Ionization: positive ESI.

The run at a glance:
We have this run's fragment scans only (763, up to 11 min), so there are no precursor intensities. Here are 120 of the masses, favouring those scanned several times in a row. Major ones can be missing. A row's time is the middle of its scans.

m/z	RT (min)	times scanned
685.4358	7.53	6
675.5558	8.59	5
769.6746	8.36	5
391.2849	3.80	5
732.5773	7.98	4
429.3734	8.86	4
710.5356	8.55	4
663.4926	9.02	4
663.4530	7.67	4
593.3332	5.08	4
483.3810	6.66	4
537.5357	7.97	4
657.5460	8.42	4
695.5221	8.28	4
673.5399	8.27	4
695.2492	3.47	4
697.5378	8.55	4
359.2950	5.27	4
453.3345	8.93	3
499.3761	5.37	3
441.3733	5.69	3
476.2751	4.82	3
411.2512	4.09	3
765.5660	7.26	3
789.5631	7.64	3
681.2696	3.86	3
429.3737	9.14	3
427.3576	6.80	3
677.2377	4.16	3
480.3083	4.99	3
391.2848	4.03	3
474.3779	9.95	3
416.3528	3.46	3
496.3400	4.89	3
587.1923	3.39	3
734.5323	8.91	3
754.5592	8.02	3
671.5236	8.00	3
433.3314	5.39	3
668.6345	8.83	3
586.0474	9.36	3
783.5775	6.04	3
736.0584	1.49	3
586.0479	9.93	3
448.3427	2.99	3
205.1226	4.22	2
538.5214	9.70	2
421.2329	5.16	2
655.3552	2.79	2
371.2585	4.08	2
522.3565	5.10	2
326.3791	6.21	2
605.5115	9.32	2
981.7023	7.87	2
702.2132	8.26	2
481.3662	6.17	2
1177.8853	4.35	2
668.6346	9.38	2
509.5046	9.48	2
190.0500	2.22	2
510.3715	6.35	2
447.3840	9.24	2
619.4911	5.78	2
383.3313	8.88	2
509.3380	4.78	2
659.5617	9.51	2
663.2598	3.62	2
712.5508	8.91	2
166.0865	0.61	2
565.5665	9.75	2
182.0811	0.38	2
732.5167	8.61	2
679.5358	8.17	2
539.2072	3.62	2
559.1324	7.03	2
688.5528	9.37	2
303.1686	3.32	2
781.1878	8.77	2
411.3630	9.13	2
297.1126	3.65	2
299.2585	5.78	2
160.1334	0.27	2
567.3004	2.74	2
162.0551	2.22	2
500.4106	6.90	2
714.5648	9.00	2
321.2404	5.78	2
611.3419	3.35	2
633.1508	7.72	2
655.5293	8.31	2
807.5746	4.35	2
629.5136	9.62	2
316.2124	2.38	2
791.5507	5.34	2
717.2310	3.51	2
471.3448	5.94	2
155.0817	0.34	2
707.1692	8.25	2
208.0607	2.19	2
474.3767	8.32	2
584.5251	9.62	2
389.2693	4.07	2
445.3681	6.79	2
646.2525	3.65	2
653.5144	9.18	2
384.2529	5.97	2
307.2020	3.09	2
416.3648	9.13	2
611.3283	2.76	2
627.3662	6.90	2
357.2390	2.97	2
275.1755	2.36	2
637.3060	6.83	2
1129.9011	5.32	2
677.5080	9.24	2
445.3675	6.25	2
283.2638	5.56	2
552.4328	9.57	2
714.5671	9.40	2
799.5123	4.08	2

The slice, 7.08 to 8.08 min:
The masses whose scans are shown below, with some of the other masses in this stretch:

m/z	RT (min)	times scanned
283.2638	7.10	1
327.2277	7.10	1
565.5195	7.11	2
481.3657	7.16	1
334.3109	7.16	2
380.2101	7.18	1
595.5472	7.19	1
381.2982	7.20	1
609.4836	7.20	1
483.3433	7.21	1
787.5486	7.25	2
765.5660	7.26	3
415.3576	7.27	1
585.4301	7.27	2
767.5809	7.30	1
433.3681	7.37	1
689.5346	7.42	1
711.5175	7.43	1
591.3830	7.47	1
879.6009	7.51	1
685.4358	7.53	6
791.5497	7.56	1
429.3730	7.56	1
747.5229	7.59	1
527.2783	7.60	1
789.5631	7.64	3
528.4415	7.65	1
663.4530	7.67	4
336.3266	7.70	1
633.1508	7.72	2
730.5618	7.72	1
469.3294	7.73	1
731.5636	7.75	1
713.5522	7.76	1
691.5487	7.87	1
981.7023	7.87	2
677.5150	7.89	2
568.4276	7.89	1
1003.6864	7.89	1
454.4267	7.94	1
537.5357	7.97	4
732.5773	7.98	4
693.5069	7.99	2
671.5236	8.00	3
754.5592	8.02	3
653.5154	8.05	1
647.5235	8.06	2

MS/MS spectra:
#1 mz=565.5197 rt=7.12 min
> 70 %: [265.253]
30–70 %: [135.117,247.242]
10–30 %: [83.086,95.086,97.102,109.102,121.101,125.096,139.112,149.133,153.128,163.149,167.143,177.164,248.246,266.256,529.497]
The ion is C36H69O4+. (p = 1.00). Class: Fatty Acyls.
Peaks:
- 265.253: C18H33O+
- 247.242: C18H31+
- 177.164: C13H21+
- 167.143: C11H19O+
- 163.149: C12H19+
- 153.128: C10H17O+
- 149.133: C11H17+
- 139.112: C9H15O+
- 135.117: C10H15+
- 125.096: C8H13O+
- 121.101: C9H13+
- 109.102: C8H13+
- 97.102: C7H13+
- 95.086: C7H11+
- 83.086: C6H11+

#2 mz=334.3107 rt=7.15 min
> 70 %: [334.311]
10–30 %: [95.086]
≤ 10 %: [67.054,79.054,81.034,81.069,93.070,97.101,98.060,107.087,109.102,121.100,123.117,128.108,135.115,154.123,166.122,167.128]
The ion is C22H40NO+. (p = 1.00).
Peaks:
- 334.311: C22H40NO+ precursor
- 166.122: C10H16NO+ loss of C12H24
- 154.123: C9H16NO+ loss of C13H24
- 128.108: C7H14NO+
- 123.117: C9H15+
- 121.100: C9H13+
- 109.102: C8H13+
- 98.060: C5H8NO+
- 97.101: C7H13+
- 95.086: C7H11+
- 93.070: C7H9+
- 81.069: C6H9+
- 81.034: C5H5O+
- 79.054: C6H7+
- 67.054: C5H7+

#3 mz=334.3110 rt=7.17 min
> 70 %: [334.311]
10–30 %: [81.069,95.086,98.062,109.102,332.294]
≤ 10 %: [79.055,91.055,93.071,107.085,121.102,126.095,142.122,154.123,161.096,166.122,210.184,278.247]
The ion is C22H40NO+. (p = 0.99).
Peaks:
- 334.311: C22H40NO+ precursor
- 161.096: C11H13O+
- 154.123: C9H16NO+ loss of C13H24
- 121.102: C9H13+
- 109.102: C8H13+
- 107.085: C8H11+
- 95.086: C7H11+
- 93.071: C7H9+
- 91.055: C7H7+
- 81.069: C6H9+
- 79.055: C6H7+

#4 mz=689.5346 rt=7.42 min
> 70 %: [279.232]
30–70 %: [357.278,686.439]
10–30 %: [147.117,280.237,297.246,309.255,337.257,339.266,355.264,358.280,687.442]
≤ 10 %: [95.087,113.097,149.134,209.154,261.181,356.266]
Low-mass fragments fit 147.117 C11H15+.

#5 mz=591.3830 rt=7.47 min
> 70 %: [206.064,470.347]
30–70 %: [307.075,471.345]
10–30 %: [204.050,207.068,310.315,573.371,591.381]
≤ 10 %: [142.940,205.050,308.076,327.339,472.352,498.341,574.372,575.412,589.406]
Ranked ion formulas (unconfirmed): C27H56N2NaO10+ 0.10.

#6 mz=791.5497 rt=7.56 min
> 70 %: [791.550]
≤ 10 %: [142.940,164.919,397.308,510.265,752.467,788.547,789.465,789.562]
The ion is C40H80NaO13+. Another ion of the same compound would help confirm this.

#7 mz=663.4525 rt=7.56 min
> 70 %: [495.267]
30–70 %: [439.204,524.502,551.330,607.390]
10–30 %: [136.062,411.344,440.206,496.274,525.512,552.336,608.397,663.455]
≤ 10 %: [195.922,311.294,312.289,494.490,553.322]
Likely Tris(2,4-di-tert-butylphenyl)phosphate, CC(C)(C)c1ccc(OP(=O)(Oc2ccc(C(C)(C)C)cc2C(C)(C)C)Oc2ccc(C(C)(C)C)cc2C(C)(C)C)c(C(C)(C)C)c1 (C42H63O4P, [M+H]+). (p = 0.80).
Structure candidates for C42H63O4P [M+H]+, most likely first:
- Tris(2,4-di-tert-butylphenyl)phosphate, CC(C)(C)c1ccc(OP(=O)(Oc2ccc(C(C)(C)C)cc2C(C)(C)C)Oc2ccc(C(C)(C)C)cc2C(C)(C)C)c(C(C)(C)C)c1 (0.80)
- other (0.20)
Peaks:
- 663.455: C42H64O4P+ precursor
- 551.330: C34H48O4P+ loss of C8H16
- 496.274: C30H41O4P+•
- 495.267: C30H40O4P+ loss of C12H24
- 439.204: C26H32O4P+

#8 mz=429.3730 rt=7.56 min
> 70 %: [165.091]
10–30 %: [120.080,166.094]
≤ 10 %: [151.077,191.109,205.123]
Ranked ion formulas (unconfirmed): C29H49O2+ 0.57. If C29H49O2+: assigned ions: 205.123 C13H17O2+, 165.091 C10H13O2+.

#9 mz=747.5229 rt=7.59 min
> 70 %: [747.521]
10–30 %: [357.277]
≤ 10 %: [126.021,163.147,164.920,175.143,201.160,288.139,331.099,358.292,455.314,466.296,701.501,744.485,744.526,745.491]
Ion formula probably C38H76NaO12+. A better scan would help confirm this.

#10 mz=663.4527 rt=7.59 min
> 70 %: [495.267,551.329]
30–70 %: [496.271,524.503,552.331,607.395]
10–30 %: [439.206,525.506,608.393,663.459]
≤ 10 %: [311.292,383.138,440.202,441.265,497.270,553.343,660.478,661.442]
Level 2: Tris(2,4-di-tert-butylphenyl)phosphate | C42H63O4P | [M+H]+ | CC(C)(C)c1cc(C(C)(C)C)ccc1OP(=O)(Oc1ccc(C(C)(C)C)cc1C(C)(C)C)Oc1ccc(C(C)(C)C)cc1C(C)(C)C.
Peaks:
- 663.459: C42H64O4P+ precursor
- 551.329: C34H48O4P+ loss of C8H16
- 495.267: C30H40O4P+ loss of C12H24
- 439.206: C26H32O4P+

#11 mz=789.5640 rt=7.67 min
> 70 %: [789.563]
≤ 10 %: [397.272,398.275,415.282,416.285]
[M+Na]+ of C48H78O7; probably CC(CCC(=O)O)C1CCC2C3C(O)CC4CC(OC(=O)CCC(C)C5CCC6C7CCC8CC(O)CCC8(C)C7CC(O)C56C)CCC4(C)C3CCC12C or a near isomer. (p = 0.84). Class: Steroids and steroid derivatives.
Structure candidates for C48H78O7 [M+Na]+, most likely first:
- CC(CCC(=O)O)C1CCC2C3C(O)CC4CC(OC(=O)CCC(C)C5CCC6C7CCC8CC(O)CCC8(C)C7CC(O)C56C)CCC4(C)C3CCC12C (0.18)
- CC(CCC(=O)OC1CCC2(C)C(CCC3C2CC(O)C2(C)C(C(C)CCC(=O)O)CCC32)C1)C1CCC2C3CCC4CC(O)CCC4(C)C3CC(O)C12C (0.10)
- CC(CCC(=O)OC1CCC2(C)C(C1)CC(O)C1C2CCC2(C)C(C(C)CCC(=O)O)CCC12)C1CCC2C3C(O)CC4CC(O)CCC4(C)C3CCC12C (0.07)
- CC(CCC(=O)OC1CC2CC(O)CCC2(C)C2CCC3(C)C(C(C)CCC(=O)O)CCC3C12)C1CCC2C3C(O)CC4CC(O)CCC4(C)C3CCC12C (0.04)
- CC(CCC(=O)OC1CCC2(C)C(CCC3C2CC(O)C2(C)C(C(C)CCC(=O)O)CCC32)C1)C1CCC2C3C(O)CC4CC(O)CCC4(C)C3CCC12C (0.03)
- other (0.58)
Peaks:
- 789.563: C48H78NaO7+ precursor
- 415.282: C24H40NaO4+
- 397.272: C24H38NaO3+

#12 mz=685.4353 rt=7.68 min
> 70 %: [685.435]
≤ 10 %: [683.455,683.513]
Ion formula probably C42H63NaO4P+. Another ion of the same compound would help confirm this.

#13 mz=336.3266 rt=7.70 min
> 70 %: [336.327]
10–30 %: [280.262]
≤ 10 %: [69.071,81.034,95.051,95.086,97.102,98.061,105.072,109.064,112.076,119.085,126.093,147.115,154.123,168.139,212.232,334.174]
The ion is C22H42NO+. (p = 0.91).
Peaks:
- 336.327: C22H42NO+ precursor
- 168.139: C10H18NO+ loss of C12H24
- 154.123: C9H16NO+ loss of C13H26
- 112.076: C6H10NO+
- 98.061: C5H8NO+
- 97.102: C7H13+
- 95.086: C7H11+
- 81.034: C5H5O+
- 69.071: C5H9+

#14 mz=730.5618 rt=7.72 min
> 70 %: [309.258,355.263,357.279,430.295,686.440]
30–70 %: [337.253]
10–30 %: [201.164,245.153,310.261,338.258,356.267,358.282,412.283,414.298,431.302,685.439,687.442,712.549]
Likely formula C44H75NO7 ([M+H]+, ion C44H76NO7+). (p = 0.88).
Structure candidates for C44H75NO7 [M+H]+, most likely first:
- CCCCCCC(O)CCCCCCCCCCC(=O)OC1CCC2(C)C(CCC3C2CC(=O)C2(C)C(C(C)CCC(=O)NCC(=O)O)CCC32)C1 (in silico) (0.22)
- other (0.78)
Peaks:
- 431.302: C23H43O7+
- 430.295: C26H40NO4+
- 412.283: C23H40O6+•
- 357.279: C24H37O2+
- 355.263: C24H35O2+
- 337.253: C24H33O+
- 309.258: C23H33+
- 245.153: C16H21O2+
- 201.164: C15H21+

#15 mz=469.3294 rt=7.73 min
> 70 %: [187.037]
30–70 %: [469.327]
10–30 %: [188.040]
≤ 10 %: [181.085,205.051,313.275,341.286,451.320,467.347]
No confident match or formula.

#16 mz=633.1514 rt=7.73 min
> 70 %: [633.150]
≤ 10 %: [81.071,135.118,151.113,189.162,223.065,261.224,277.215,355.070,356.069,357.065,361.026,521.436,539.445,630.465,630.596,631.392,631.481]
Likely siloxane background ion. A better scan would help confirm this. (p = 0.93)

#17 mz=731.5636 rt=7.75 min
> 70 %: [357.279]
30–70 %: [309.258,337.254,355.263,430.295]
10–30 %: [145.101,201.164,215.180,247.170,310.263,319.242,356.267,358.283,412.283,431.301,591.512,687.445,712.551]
Ion formula probably C48H75O5+. A better scan would help confirm this. (p = 0.71).
Structure candidates for C48H74O5 [M+H]+, most likely first:
- CCC=CCC=CCC=CCC=CCC=CCC=CCCCCC(=O)OC1CCC2(C)C(CCC3C2CC(O)C2(C)C(C(C)CCC(=O)O)CCC32)C1 (0.28)
- CC1(C)C2CCC1(C)C1OC(C3C(OC4OC5C(C4C4CC6C7CCC(C)(C6O4)C7(C)C)C4CCC5(C)C4(C)C)OC4C3C3CCC4(C)C3(C)C)CC21 (0.05)
- other (0.67)
Peaks:
- 357.279: C24H37O2+
- 355.263: C24H35O2+
- 337.254: C24H33O+
- 319.242: C24H31+
- 309.258: C23H33+
- 247.170: C16H23O2+
- 215.180: C16H23+
- 201.164: C15H21+
- 145.101: C11H13+

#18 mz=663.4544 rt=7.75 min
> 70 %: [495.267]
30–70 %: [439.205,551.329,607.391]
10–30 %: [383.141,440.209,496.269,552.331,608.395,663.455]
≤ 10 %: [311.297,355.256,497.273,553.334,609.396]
Tris(2,4-di-tert-butylphenyl)phosphate, C42H63O4P, [M+H]+, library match (level 2). SMILES CC(C)(C)c1ccc(OP(=O)(Oc2ccc(C(C)(C)C)cc2C(C)(C)C)Oc2ccc(C(C)(C)C)cc2C(C)(C)C)c(C(C)(C)C)c1. Class: Organic acids and derivatives > Organic phosphoric acids and derivatives.
Peaks:
- 663.455: C42H64O4P+ precursor
- 607.391: C38H56O4P+ loss of C4H8
- 551.329: C34H48O4P+ loss of C8H16
- 495.267: C30H40O4P+ loss of C12H24
- 439.205: C26H32O4P+
- 383.141: C22H24O4P+

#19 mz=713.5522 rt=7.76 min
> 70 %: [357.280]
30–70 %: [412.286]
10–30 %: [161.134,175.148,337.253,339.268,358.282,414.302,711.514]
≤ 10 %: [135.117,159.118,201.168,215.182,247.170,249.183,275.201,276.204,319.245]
Ion formula probably C48H73O4+. Another ion of the same compound would help confirm this. (p = 0.55).
Peaks:
- 357.280: C24H37O2+
- 339.268: C24H35O+
- 337.253: C24H33O+
- 275.201: C18H27O2+
- 247.170: C16H23O2+
- 175.148: C13H19+
- 159.118: C12H15+
- 135.117: C10H15+

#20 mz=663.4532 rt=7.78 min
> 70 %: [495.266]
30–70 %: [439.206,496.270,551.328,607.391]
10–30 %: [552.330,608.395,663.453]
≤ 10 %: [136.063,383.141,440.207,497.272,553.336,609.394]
[M+H]+ of Tris(2,4-di-tert-butylphenyl)phosphate (C42H63O4P); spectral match. c1c(C(C)(C)C)ccc(OP(=O)(Oc2ccc(C(C)(C)C)cc2C(C)(C)C)Oc2ccc(C(C)(C)C)cc2C(C)(C)C)c1C(C)(C)C. Class: Organic acids and derivatives > Organic phosphoric acids and derivatives.
Peaks:
- 663.453: C42H64O4P+ precursor
- 607.391: C38H56O4P+ loss of C4H8
- 551.328: C34H48O4P+ loss of C8H16
- 495.266: C30H40O4P+ loss of C12H24
- 383.141: C22H24O4P+

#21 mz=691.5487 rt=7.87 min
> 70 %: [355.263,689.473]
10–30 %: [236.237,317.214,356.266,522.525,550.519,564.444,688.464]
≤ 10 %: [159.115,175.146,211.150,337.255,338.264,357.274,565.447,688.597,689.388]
Ion formula probably C42H75O7+. A better scan would help confirm this.

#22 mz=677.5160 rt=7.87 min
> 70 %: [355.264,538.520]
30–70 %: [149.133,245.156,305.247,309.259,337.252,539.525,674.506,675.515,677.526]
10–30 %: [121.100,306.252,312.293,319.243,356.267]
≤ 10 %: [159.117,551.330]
Low-mass fragments fit 159.117 C12H15+, 149.133 C11H17+.

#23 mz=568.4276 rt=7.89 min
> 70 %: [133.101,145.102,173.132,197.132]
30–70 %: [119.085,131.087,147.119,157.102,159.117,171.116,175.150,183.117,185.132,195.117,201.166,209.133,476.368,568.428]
Low-mass fragments fit 173.132 C13H17+, 159.117 C12H15+, 145.102 C11H13+, 133.101 C10H13+.

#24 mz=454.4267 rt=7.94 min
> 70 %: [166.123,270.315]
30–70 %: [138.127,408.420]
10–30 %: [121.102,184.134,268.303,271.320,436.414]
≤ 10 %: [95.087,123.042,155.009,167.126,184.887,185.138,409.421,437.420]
Tentatively 10-(octadecylamino)-10-oxodecanoic acid, CCCCCCCCCCCCCCCCCCNC(=O)CCCCCCCCC(=O)O or a related isomer (C28H55NO3, [M+H]+). (p = 0.68). Class: Fatty Acyls.
Peaks:
- 408.420: C27H54NO+ loss of CH2O2
- 270.315: C18H40N+ loss of C10H16O3
- 184.134: C10H18NO2+
- 166.123: C10H16NO+
- 138.127: C9H16N+
- 121.102: C9H13+

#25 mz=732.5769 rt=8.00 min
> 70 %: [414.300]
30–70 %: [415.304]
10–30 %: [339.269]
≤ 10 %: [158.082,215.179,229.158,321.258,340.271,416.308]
Likely formula C44H77NO7 ([M+H]+, ion C44H78NO7+). (p = 0.87).
Structure candidates for C44H77NO7 [M+H]+, most likely first:
- CCCCCCC(O)CCCCCCCCCCC(=O)OC1CCC2(C)C(CCC3C2CC(O)C2(C)C(C(C)CCC(=O)NCC(=O)O)CCC32)C1 (in silico) (0.16)
- other (0.84)
Peaks:
- 414.300: C26H40NO3+
- 339.269: C24H35O+
- 321.258: C24H33+
- 158.082: C7H12NO3+

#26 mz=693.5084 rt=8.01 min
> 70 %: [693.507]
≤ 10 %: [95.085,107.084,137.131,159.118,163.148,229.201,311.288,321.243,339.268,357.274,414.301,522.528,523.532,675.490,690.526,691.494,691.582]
The ion is C42H70NaO6+. Another ion of the same compound would help confirm this.

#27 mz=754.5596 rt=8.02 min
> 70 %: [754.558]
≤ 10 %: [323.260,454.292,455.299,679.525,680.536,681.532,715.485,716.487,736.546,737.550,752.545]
Appears at about the same time as scan 25, and together they fit one molecule, C44H77NO7, as [M+H]+ there and [M+Na]+ here. That would make the ion C44H77NNaO7+.

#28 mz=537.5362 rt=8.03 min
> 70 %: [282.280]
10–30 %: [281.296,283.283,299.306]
Tentatively N-[2-(hexadecanoylamino)ethyl]hexadecanamide, CCCCCCCCCCCCCCCC(=O)NCCNC(=O)CCCCCCCCCCCCCCC or a related isomer (C34H68N2O2, [M+H]+). (p = 0.68).
Peaks:
- 299.306: C18H39N2O+
- 282.280: C18H36NO+
- 281.296: C18H37N2+

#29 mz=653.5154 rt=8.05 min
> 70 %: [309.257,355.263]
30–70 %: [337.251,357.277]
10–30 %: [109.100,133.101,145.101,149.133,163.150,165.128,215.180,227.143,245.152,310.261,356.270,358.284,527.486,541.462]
Likely formula C42H68O5 ([M+H]+, ion C42H69O5+). (p = 0.86). Class: Steroids and steroid derivatives.
Structure candidates for C42H68O5 [M+H]+, most likely first:
- CCCCCC=CCC=CCCCCCCCC(=O)OC1CCC2(C)C(CCC3C2CC(=O)C2(C)C(C(C)CCC(=O)O)CCC32)C1 (in silico) (0.21)
- other (0.79)
Peaks:
- 541.462: C36H61O3+ loss of C6H8O2
- 355.263: C24H35O2+
- 309.257: C23H33+
- 227.143: C16H19O+
- 215.180: C16H23+
- 165.128: C11H17O+
- 149.133: C11H17+
- 145.101: C11H13+
- 133.101: C10H13+

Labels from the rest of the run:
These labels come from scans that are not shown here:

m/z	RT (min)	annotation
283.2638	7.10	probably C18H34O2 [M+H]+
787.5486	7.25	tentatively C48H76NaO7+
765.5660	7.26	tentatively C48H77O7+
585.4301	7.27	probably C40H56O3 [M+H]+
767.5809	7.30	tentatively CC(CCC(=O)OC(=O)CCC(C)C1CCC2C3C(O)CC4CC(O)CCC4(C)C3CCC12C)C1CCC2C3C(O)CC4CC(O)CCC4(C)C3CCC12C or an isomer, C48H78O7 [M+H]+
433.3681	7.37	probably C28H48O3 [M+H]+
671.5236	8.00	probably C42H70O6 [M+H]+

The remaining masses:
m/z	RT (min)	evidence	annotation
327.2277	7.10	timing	probably [M+2Na-H]+ of the molecule that gives 283.2638 (C18H34O2)
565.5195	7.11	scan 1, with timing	probably [2M+H]+ of the molecule that gives 283.2638 (C18H34O2)
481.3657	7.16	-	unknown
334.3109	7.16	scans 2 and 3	C22H40NO+
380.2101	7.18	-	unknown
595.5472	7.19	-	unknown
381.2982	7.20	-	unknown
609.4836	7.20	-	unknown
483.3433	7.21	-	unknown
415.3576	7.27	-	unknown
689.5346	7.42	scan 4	unknown
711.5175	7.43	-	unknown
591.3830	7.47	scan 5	unknown
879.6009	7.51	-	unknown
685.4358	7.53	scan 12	tentatively C42H63NaO4P+
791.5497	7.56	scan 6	probably C40H80NaO13+
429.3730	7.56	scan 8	unknown
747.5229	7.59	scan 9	tentatively C38H76NaO12+
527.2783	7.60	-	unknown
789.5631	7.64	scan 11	likely CC(CCC(=O)O)C1CCC2C3C(O)CC4CC(OC(=O)CCC(C)C5CCC6C7CCC8CC(O)CCC8(C)C7CC(O)C56C)CCC4(C)C3CCC12C or an isomer, C48H78O7 [M+Na]+
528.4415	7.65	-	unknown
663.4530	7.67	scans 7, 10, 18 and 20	likely Tris(2,4-di-tert-butylphenyl)phosphate, C42H63O4P [M+H]+, usually a lab contaminant
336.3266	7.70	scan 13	C22H42NO+
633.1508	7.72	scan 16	probably a siloxane background ion
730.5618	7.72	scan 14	probably C44H75NO7 [M+H]+
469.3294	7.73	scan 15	unknown
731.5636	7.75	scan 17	tentatively C48H75O5+
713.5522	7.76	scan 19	tentatively C48H73O4+
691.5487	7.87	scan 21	tentatively C42H75O7+
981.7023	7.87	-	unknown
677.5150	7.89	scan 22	unknown
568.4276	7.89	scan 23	unknown
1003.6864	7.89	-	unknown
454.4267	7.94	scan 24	tentatively 10-(octadecylamino)-10-oxodecanoic acid or an isomer, C28H55NO3 [M+H]+, usually a lab contaminant
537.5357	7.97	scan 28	tentatively N-[2-(hexadecanoylamino)ethyl]hexadecanamide or an isomer, C34H68N2O2 [M+H]+, usually a lab contaminant
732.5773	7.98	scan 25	probably C44H77NO7 [M+H]+
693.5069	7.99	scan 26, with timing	probably [M+Na]+ of the molecule that gives 671.5236 (C42H70O6)
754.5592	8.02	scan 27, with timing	probably [M+Na]+ of the molecule that gives 732.5773 (C44H77NO7)
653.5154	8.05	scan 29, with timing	probably [M+H-H2O]+ of the molecule that gives 671.5236 (C42H70O6)
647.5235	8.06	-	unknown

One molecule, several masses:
- At 7.10 min, 3 masses probably come from one molecule, C18H34O2: 283.2638 [M+H]+, 327.2277 [M+2Na-H]+ and 565.5195 [2M+H]+.
- At 7.98 min, 2 masses probably come from one molecule, C44H77NO7: 732.5773 [M+H]+ and 754.5592 [M+Na]+.
- At 8.00 min, 3 masses probably come from one molecule, C42H70O6: 671.5236 [M+H]+, 693.5069 [M+Na]+ and 653.5154 [M+H-H2O]+.